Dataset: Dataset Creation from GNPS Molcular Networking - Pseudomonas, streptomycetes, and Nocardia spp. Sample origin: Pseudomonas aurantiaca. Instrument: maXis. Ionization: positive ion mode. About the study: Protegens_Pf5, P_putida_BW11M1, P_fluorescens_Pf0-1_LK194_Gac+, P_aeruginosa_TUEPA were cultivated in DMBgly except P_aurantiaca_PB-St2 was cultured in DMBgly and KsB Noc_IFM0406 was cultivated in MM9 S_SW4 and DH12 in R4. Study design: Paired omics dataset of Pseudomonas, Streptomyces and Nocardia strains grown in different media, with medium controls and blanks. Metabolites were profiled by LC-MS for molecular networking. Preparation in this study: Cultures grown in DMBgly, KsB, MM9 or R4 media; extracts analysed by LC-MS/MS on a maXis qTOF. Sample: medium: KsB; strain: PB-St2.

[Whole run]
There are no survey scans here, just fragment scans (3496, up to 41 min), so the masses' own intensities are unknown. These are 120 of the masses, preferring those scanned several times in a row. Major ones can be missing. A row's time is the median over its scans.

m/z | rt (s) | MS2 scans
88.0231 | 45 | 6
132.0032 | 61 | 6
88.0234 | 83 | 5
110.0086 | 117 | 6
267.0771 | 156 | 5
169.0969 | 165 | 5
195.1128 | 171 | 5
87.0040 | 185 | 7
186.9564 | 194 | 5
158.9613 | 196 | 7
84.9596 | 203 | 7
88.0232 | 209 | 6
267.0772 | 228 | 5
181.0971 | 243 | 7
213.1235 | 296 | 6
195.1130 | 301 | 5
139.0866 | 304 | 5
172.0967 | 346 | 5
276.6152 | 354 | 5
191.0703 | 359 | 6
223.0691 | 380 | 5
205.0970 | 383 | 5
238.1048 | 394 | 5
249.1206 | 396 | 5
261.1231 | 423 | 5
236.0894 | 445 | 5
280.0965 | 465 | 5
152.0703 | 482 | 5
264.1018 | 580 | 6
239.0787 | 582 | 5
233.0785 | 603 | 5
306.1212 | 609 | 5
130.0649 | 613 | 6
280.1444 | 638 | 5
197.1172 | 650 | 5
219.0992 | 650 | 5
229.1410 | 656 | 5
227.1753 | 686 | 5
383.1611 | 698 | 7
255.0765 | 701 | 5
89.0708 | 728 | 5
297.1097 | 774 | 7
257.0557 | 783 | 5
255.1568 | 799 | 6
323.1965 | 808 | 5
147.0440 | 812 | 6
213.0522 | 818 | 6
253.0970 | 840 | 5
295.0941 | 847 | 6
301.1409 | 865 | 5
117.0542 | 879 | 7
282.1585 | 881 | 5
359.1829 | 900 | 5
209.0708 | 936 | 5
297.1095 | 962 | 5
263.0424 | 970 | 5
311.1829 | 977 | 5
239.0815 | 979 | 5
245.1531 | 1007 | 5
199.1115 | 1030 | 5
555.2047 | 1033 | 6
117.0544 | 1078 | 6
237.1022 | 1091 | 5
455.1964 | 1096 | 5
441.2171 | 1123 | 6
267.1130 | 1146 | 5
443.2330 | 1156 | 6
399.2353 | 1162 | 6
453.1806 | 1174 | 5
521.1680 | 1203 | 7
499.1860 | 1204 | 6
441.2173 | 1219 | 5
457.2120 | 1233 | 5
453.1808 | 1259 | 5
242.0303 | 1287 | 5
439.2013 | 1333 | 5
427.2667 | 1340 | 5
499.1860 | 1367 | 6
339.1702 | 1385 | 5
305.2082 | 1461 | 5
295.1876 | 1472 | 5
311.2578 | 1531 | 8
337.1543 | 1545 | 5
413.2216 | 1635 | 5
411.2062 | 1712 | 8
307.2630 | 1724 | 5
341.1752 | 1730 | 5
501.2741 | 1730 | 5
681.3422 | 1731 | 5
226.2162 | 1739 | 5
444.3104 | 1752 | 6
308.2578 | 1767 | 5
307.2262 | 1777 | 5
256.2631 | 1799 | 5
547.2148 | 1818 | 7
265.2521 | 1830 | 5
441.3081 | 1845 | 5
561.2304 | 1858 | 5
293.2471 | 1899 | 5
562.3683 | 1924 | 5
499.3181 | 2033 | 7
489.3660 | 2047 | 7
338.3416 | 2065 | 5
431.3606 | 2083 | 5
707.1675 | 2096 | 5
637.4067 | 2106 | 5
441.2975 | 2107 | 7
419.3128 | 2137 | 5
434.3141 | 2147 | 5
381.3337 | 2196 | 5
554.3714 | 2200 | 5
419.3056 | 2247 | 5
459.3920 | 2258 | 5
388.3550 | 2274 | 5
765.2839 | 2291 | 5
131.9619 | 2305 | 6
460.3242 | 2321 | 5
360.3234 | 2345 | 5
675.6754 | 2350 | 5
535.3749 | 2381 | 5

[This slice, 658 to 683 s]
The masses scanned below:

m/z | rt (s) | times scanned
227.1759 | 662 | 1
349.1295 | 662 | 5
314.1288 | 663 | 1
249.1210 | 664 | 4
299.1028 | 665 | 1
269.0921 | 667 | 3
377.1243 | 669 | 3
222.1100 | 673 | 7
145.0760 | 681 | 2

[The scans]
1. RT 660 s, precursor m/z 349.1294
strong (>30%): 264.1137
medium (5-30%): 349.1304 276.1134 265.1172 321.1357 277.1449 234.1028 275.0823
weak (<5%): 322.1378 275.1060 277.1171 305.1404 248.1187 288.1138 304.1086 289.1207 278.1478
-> Neutral losses: CO to 321.1357. Candidate ion formulas, none certain: C19H17N4O3+ 0.34.

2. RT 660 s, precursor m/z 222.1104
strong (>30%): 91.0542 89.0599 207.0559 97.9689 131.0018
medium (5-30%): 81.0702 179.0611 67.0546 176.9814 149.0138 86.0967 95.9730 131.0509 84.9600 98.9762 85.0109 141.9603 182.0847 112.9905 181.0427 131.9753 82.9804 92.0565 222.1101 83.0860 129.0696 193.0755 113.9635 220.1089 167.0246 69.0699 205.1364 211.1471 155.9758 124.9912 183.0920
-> Small ions: 129.0696 C10H9+, 89.0599 C4H9O2+, 86.0967 C5H12N+, 83.0860 C6H11+, 81.0702 C6H9+, 69.0699 C5H9+, 67.0546 C5H7+. Possible markers: 89.0599 (polyethylene glycol unit), 86.0967 (leucine or isoleucine immonium).

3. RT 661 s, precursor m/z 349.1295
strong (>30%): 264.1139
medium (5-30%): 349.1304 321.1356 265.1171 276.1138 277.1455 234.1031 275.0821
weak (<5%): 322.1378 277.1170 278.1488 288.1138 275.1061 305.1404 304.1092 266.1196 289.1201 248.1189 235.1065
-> Neutral losses: CO to 321.1356. Candidate ion formulas, none certain: C19H17N4O3+ 0.21.

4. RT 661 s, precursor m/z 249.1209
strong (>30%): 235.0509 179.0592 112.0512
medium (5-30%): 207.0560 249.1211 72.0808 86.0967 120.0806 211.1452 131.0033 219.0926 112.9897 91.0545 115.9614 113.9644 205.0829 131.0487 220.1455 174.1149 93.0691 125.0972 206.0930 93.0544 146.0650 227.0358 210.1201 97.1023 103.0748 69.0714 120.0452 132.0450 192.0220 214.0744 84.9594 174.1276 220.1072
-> Small ions: 120.0806 C8H10N+, 93.0544 C3H9O3+, 91.0545 C7H7+, 86.0967 C5H12N+, 72.0808 C4H10N+. Possible markers: 120.0806 (phenylalanine immonium), 86.0967 (leucine or isoleucine immonium).

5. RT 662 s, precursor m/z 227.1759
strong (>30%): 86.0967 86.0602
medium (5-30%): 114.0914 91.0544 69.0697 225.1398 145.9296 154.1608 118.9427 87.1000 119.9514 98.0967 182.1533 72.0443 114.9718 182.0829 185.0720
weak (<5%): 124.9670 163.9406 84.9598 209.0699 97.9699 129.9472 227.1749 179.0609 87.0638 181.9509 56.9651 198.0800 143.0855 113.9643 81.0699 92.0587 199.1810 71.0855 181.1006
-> Ion formula C12H23N2O2+; adduct and structure open. Likely class: Carboxylic acids and derivatives. A better scan would help confirm this.
Possible structures (probability):
  Leucylleucine, CC(C)CC(N)C(=O)NC(CC(C)C)C(=O)O as [M+H-H2O]+, p=25%
  Cyclo-(Leu-Ile), CCC(C)C1N=C(O)C(CC(C)C)N=C1O as [M+H]+, p=6%
  other, p=69%
Peaks:
  69.0697 C5H9+
  72.0443 C3H6NO+
  86.0602 C4H8NO+
  86.0967 C5H12N+
  91.0544 C7H7+
  98.0967 C6H12N+
  114.0914 C6H12NO+
  227.1749 C12H23N2O2+ (precursor)

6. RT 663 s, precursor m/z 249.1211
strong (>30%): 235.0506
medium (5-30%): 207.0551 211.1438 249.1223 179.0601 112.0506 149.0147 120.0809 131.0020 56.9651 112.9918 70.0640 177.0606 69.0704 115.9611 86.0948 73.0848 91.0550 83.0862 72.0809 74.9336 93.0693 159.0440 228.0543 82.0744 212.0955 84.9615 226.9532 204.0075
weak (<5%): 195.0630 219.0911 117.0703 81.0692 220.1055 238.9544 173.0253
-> Small ions: 120.0809 C8H10N+, 112.0506 C4H6N3O+, 91.0550 C7H7+, 83.0862 C6H11+, 72.0809 C4H10N+, 69.0704 C5H9+.

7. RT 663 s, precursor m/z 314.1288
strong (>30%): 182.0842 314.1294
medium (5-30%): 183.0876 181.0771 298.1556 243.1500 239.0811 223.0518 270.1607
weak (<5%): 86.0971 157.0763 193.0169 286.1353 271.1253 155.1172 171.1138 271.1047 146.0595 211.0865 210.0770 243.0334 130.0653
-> Ion formula probably C20H16N3O+.
Peaks:
  181.0771 C12H9N2+
  182.0842 C12H10N2+•
  314.1294 C20H16N3O+ (precursor)

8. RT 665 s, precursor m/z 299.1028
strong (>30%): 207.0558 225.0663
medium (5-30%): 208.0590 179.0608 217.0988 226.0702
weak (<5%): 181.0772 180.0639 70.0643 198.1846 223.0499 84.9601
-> Candidate ion formulas, none certain: C16H15N2O4+ 0.53. Top candidate: [M+H]+ of C16H14N2O4. Under C16H15N2O4+: assigned product ions: 225.0663 C13H9N2O2+, 207.0558 C13H7N2O+, 179.0608 C12H7N2+.

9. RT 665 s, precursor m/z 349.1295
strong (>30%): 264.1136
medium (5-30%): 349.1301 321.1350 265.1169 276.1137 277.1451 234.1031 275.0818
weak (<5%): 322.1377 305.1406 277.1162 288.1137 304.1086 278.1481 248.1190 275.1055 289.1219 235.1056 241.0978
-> Neutral losses: CO to 321.1350. Candidate ion formulas, none certain: C19H17N4O3+ 0.13.

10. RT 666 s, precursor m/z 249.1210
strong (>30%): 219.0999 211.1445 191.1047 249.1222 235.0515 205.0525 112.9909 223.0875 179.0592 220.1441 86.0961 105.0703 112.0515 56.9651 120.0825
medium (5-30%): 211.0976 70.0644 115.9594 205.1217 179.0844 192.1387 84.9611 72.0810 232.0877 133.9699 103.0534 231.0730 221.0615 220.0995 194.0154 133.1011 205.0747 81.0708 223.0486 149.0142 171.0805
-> Small ions: 105.0703 C8H9+, 86.0961 C5H12N+, 72.0810 C4H10N+. Possible markers: 86.0961 (leucine or isoleucine immonium).

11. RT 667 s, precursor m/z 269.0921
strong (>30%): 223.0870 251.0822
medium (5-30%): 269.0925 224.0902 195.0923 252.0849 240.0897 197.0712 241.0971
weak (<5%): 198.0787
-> C15H13N2O3+; most likely C15H12N2O3 as [M+H]+. No structure assigned.
Peaks:
  195.0923 C13H11N2+ (loss of C2H2O3)
  197.0712 C12H9N2O+ (loss of C3H4O2)
  223.0870 C14H11N2O+ (loss of CH2O2)
  241.0971 C14H13N2O2+ (loss of CO)
  251.0822 C15H11N2O2+ (loss of H2O)
  269.0925 C15H13N2O3+ (precursor)

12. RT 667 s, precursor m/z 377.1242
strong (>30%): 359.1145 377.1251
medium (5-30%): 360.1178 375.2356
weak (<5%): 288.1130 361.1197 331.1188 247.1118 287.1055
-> Neutral losses: H2O to 359.1145. Candidate ion formulas, none certain: C20H17N4O4+ 0.71.

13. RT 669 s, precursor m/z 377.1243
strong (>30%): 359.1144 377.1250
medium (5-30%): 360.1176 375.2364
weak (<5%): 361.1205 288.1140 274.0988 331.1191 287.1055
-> Neutral losses: H2O to 359.1144. Candidate ion formulas, none certain: C20H17N4O4+ 0.63.

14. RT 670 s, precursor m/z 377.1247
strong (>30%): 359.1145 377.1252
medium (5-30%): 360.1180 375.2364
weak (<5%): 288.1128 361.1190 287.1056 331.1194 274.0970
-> Neutral losses: H2O to 359.1145. Candidate ion formulas, none certain: C20H17N4O4+ 0.33.

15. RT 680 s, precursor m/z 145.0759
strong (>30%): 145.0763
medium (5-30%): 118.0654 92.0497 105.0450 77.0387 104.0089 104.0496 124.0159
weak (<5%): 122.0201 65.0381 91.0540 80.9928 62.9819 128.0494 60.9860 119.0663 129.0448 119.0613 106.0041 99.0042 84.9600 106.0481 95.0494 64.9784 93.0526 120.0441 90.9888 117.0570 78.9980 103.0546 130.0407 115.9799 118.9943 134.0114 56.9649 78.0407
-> C9H9N2+; most likely C9H8N2 as [M+H]+. No structure assigned.
Possible structures for C9H8N2 [M+H]+ (probability):
  2-methylquinoxaline, Cc1cnc2ccccc2n1, p=25%
  2-methylidene-1H-indol-3-imine, C=C1Nc2ccccc2C1=N, p=6%
  other, p=69%
Peaks:
  65.0381 C5H5+ (loss of C4H4N2)
  77.0387 C6H5+ (loss of C3H4N2)
  91.0540 C7H7+ (loss of C2H2N2)
  92.0497 C6H6N+ (loss of C3H3N)
  104.0496 C7H6N+ (loss of C2H3N)
  105.0450 C6H5N2+ (loss of C3H4)
  118.0654 C8H8N+ (loss of HCN)
  119.0613 C7H7N2+ (loss of C2H2)
  128.0494 C9H6N+ (loss of NH3)
  129.0448 C8H5N2+ (loss of CH4)
  145.0763 C9H9N2+ (precursor)

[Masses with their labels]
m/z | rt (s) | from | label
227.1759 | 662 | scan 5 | probably C12H23N2O2+
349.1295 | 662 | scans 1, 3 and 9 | unlabelled
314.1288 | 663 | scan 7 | tentatively C20H16N3O+
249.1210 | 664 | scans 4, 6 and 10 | unlabelled
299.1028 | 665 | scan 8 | unlabelled
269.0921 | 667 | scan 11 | probably C15H12N2O3 [M+H]+
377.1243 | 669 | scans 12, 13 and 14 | unlabelled
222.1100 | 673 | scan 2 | unlabelled
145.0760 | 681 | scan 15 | probably C9H8N2 [M+H]+